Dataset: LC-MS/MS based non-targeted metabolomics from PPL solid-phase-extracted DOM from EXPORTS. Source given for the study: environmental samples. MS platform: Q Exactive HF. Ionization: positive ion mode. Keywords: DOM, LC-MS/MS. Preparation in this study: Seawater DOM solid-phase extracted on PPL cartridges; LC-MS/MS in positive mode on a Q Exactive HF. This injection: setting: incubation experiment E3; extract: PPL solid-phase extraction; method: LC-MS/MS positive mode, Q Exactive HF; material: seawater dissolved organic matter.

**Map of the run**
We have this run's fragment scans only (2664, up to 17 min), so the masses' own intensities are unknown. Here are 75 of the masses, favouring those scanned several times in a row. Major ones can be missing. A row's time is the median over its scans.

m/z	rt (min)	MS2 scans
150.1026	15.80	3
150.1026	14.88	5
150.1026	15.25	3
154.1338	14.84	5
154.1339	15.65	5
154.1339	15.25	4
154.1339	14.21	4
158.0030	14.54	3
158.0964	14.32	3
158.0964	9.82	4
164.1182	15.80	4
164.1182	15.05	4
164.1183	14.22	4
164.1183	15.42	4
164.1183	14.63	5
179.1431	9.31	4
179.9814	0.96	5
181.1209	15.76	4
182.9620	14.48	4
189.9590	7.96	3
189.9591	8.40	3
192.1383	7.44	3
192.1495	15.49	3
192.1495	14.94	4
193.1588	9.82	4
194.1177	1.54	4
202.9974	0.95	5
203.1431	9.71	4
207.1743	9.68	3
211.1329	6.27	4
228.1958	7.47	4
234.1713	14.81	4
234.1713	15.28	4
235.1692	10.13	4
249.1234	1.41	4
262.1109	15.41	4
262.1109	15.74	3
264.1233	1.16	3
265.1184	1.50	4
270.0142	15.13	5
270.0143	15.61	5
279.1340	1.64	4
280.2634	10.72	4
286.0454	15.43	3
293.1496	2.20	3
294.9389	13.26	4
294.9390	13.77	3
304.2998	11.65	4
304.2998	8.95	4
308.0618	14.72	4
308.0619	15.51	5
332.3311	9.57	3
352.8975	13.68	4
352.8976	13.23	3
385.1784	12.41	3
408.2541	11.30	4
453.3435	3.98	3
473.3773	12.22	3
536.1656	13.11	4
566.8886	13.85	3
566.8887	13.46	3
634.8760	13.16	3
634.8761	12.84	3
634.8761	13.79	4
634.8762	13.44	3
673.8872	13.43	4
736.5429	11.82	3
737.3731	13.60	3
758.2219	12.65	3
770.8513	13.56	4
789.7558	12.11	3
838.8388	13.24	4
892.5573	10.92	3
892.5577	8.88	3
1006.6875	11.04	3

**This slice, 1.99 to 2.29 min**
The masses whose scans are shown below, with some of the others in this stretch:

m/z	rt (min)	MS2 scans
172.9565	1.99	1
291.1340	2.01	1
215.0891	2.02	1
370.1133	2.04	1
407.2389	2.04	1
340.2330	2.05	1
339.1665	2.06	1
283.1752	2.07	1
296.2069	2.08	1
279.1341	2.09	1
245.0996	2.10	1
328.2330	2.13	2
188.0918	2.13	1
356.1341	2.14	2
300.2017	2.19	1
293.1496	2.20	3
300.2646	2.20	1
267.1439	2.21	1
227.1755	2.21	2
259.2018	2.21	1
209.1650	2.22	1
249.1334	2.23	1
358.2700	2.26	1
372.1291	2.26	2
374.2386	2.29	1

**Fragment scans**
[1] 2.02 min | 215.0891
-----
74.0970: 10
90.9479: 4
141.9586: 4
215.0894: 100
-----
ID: Ion formula C8H16NaO5+; adduct and structure open. Another ion of the same compound would help confirm this.

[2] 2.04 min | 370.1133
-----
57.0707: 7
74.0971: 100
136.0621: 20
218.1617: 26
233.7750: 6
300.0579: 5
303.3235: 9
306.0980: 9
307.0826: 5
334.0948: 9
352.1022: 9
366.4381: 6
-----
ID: Best ion formula, uncertain: C16H20NO9+. A better scan would help confirm this. Confidence 0.86.
Peaks:
- m/z 57.0707 C4H9+
- m/z 74.0971 C4H12N+
- m/z 306.0980 C15H16NO6+
- m/z 307.0826 C15H15O7+

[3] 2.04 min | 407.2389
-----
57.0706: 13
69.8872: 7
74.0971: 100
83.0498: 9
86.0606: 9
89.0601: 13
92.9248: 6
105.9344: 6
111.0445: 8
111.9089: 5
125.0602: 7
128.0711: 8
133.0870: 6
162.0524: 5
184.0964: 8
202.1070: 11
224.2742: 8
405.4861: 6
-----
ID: Best ion formula, uncertain: C18H35N2O8+. Another ion of the same compound would help confirm this. Confidence 0.56.
Peaks:
- m/z 57.0706 C4H9+
- m/z 74.0971 C4H12N+
- m/z 83.0498 C5H7O+
- m/z 86.0606 C4H8NO+
- m/z 89.0601 C4H9O2+
- m/z 111.0445 C6H7O2+
- m/z 125.0602 C7H9O2+
- m/z 128.0711 C6H10NO2+
- m/z 133.0870 C6H13O3+
- m/z 184.0964 C9H14NO3+
- m/z 202.1070 C9H16NO4+

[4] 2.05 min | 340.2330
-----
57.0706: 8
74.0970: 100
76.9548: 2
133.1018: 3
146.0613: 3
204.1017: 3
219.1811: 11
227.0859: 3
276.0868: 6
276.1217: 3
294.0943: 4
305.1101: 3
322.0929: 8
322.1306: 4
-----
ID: Low-mass fragments fit 74.0970 C4H12N+. Tentative formulas, best first: C15H34NO7+, score 0.22. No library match.

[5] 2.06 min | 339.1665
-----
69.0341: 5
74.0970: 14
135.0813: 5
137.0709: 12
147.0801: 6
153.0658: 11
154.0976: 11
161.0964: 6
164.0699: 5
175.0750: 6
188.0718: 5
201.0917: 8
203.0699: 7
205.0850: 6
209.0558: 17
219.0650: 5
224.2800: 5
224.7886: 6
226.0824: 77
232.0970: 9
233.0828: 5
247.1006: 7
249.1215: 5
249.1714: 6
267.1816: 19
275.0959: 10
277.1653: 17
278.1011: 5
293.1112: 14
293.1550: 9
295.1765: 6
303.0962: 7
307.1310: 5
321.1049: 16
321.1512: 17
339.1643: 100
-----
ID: Low-mass fragments fit 154.0976 C7H12N3O+, 137.0709 C7H9N2O+, 135.0813 C9H11O+, 74.0970 C4H12N+, 69.0341 C4H5O+. Tentative formulas, best first: C15H23N4O5+, score 0.18. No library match.

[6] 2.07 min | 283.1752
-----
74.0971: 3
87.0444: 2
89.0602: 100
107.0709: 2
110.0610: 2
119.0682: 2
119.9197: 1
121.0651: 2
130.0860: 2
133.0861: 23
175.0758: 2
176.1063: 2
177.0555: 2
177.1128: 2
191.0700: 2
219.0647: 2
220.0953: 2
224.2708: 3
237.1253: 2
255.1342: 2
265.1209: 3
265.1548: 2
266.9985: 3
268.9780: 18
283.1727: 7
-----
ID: [M+H]+ of C12H26O7, probably Hexaethylene glycol, OCCOCCOCCOCCOCCOCCO. Confidence 0.81.
Candidates for C12H26O7 [M+H]+, with the chance of each:
- 81% Hexaethylene glycol, OCCOCCOCCOCCOCCOCCO
- 19% something else
Peaks:
- m/z 89.0602 C4H9O2+ (piece *CCOCCO)
- m/z 133.0861 C6H13O3+ (piece *CCOCCOCCO)
- m/z 283.1727 C12H27O7+ precursor

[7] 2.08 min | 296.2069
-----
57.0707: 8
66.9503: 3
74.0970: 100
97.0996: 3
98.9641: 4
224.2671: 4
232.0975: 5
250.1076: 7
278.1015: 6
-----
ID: Low-mass fragments fit 74.0970 C4H12N+. Tentative formulas, best first: C13H30NO6+, score 0.36. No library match.

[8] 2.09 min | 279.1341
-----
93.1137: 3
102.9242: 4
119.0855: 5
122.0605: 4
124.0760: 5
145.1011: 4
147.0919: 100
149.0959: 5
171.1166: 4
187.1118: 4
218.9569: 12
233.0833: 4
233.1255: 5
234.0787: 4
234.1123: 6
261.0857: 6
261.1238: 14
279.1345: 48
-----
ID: [M+H]+ of C14H18N2O4, probably alpha-ribazole, Cc1cc2ncn(C3OC(CO)C(O)C3O)c2cc1C. Confidence 0.78.
Candidates for C14H18N2O4 [M+H]+, with the chance of each:
- 78% alpha-ribazole, Cc1cc2ncn(C3OC(CO)C(O)C3O)c2cc1C
- 22% something else
Peaks:
- m/z 119.0855 C9H11+
- m/z 124.0760 C7H10NO+
- m/z 147.0919 C9H11N2+ (piece *n1cnc2cc(C)c(C)cc21)
- m/z 171.1166 C13H15+
- m/z 187.1118 C13H15O+
- m/z 234.1123 C13H16NO3+
- m/z 261.1238 C14H17N2O3+
- m/z 279.1345 C14H19N2O4+ precursor

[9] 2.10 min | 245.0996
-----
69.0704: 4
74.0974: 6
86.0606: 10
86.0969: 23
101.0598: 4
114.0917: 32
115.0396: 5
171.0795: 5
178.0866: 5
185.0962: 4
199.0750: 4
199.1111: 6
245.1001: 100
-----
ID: Low-mass fragments fit 114.0917 C6H12NO+, 101.0598 C5H9O2+, 86.0969 C5H12N+, 86.0606 C4H8NO+, 69.0704 C5H9+. Formula: undetermined. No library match.

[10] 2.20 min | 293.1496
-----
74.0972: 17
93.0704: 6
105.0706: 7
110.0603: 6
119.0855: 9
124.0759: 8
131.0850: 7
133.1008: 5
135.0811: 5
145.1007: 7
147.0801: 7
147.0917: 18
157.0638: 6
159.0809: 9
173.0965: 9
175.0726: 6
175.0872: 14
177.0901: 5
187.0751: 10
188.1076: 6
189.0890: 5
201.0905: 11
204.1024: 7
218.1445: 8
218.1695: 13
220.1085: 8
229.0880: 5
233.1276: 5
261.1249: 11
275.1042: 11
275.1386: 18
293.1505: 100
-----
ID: Best ion formula, uncertain: C15H21N2O4+. Confidence 0.62.
Peaks:
- m/z 74.0972 C4H12N+
- m/z 93.0704 C7H9+
- m/z 105.0706 C8H9+
- m/z 110.0603 C6H8NO+
- m/z 119.0855 C9H11+
- m/z 124.0759 C7H10NO+
- m/z 131.0850 C10H11+
- m/z 133.1008 C10H13+
- m/z 135.0811 C9H11O+
- m/z 145.1007 C11H13+
- m/z 147.0801 C10H11O+
- m/z 147.0917 C9H11N2+
- m/z 159.0809 C11H11O+
- m/z 173.0965 C12H13O+
- m/z 175.0726 C6H11N2O4+
- m/z 175.0872 C10H11N2O+
- m/z 187.0751 C12H11O2+
- m/z 188.1076 C12H14NO+
- m/z 204.1024 C12H14NO2+
- m/z 261.1249 C14H17N2O3+
- m/z 293.1505 C15H21N2O4+ precursor

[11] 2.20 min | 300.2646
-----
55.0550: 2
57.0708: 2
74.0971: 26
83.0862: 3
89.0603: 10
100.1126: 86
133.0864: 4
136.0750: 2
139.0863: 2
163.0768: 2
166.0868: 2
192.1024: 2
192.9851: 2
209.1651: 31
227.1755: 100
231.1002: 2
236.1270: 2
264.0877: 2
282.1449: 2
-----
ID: Tentative formulas, best first: C16H34N3O2+, score 0.60. The first would be C16H33N3O2 as [M+H]+. If C16H34N3O2+: fragments: 227.1755 C12H23N2O2+, 100.1126 C6H14N+, 74.0971 C4H12N+. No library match.

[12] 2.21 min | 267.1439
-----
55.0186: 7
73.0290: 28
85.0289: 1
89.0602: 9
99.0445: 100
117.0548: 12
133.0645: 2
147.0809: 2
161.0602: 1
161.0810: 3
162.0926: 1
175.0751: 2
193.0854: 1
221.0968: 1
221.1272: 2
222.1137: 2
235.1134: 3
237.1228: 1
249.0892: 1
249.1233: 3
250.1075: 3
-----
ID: C11H23O7+; most likely C11H22O7 as [M+H]+. No structure assigned. Confidence 0.98.
Candidates for C11H22O7 [M+H]+, with the chance of each:
- 4% O=C(O)CCOCCOCCOCCOCCO (in silico)
- 3% O=C(CCO)OCCOCCOCCOCCO (in silico)
- 3% O=C(CCOCCO)OCCOCCOCCO (in silico)
- 90% something else
Peaks:
- m/z 55.0186 C3H3O+
- m/z 73.0290 C3H5O2+
- m/z 89.0602 C4H9O2+
- m/z 99.0445 C5H7O2+
- m/z 117.0548 C5H9O3+

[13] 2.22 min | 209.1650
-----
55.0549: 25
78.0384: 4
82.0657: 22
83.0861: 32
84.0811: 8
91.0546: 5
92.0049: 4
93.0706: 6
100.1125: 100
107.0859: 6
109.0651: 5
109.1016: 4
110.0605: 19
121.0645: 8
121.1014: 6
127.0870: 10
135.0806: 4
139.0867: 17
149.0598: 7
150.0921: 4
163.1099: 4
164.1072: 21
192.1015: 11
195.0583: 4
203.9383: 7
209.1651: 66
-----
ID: Ion formula C12H21N2O+; adduct and structure open. Confidence 1.00.
Peaks:
- m/z 55.0549 C4H7+
- m/z 82.0657 C5H8N+
- m/z 83.0861 C6H11+
- m/z 84.0811 C5H10N+
- m/z 91.0546 C7H7+
- m/z 93.0706 C7H9+
- m/z 100.1125 C6H14N+
- m/z 107.0859 C8H11+
- m/z 109.0651 C7H9O+
- m/z 109.1016 C8H13+
- m/z 110.0605 C6H8NO+
- m/z 121.0645 C8H9O+
- m/z 121.1014 C9H13+
- m/z 127.0870 C6H11N2O+
- m/z 135.0806 C9H11O+
- m/z 139.0867 C7H11N2O+
- m/z 164.1072 C10H14NO+
- m/z 209.1651 C12H21N2O+ precursor

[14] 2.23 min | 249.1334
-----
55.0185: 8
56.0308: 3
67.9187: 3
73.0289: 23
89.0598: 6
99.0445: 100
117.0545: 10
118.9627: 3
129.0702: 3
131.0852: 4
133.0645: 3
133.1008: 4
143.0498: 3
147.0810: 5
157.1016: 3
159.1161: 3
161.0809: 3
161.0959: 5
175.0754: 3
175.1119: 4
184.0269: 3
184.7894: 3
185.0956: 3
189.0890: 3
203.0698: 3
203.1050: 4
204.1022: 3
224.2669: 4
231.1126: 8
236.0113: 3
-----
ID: Ion formula C11H21O6+; adduct and structure open. Confidence 0.99.
Candidates for C11H20O6 [M+H]+, with the chance of each:
- 23% 2-[2-[2-(2-hydroxyethoxy)ethoxy]ethoxy]ethyl prop-2-enoate, C=CC(=O)OCCOCCOCCOCCO
- 4% O=C1CCOCCOCCOCCOCCO1 (in silico)
- 73% something else
Peaks:
- m/z 55.0185 C3H3O+
- m/z 73.0289 C3H5O2+
- m/z 89.0598 C4H9O2+
- m/z 99.0445 C5H7O2+
- m/z 117.0545 C5H9O3+
- m/z 131.0852 C10H11+
- m/z 147.0810 C10H11O+

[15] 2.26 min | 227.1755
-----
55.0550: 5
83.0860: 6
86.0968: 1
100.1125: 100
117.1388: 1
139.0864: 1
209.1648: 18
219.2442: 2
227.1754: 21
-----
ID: Ion formula C12H23N2O2+; adduct and structure open. Confidence 1.00.
Peaks:
- m/z 55.0550 C4H7+
- m/z 83.0860 C6H11+
- m/z 100.1125 C6H14N+
- m/z 209.1648 C12H21N2O+
- m/z 227.1754 C12H23N2O2+ precursor

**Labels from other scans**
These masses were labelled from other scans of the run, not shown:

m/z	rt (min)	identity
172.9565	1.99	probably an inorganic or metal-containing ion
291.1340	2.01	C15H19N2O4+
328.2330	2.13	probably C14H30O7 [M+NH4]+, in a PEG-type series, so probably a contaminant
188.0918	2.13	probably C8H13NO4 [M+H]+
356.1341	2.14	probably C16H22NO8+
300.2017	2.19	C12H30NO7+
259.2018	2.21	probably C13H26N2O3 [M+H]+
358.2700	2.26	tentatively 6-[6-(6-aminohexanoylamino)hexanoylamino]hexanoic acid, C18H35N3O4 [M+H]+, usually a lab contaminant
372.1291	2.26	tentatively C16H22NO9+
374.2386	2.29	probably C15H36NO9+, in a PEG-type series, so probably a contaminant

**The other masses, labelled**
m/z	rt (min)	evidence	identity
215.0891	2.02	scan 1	probably C8H16NaO5+
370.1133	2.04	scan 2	tentatively C16H20NO9+
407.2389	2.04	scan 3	tentatively C18H35N2O8+
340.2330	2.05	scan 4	not assigned
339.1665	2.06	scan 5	not assigned
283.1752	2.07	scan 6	likely Hexaethylene glycol, C12H26O7 [M+H]+, usually a lab contaminant
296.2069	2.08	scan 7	not assigned
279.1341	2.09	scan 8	likely alpha-ribazole, C14H18N2O4 [M+H]+
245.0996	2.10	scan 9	not assigned
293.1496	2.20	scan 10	tentatively C15H21N2O4+
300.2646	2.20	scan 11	not assigned
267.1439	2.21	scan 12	probably C11H22O7 [M+H]+
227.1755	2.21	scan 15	C12H23N2O2+
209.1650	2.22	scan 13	C12H21N2O+
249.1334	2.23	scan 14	C11H21O6+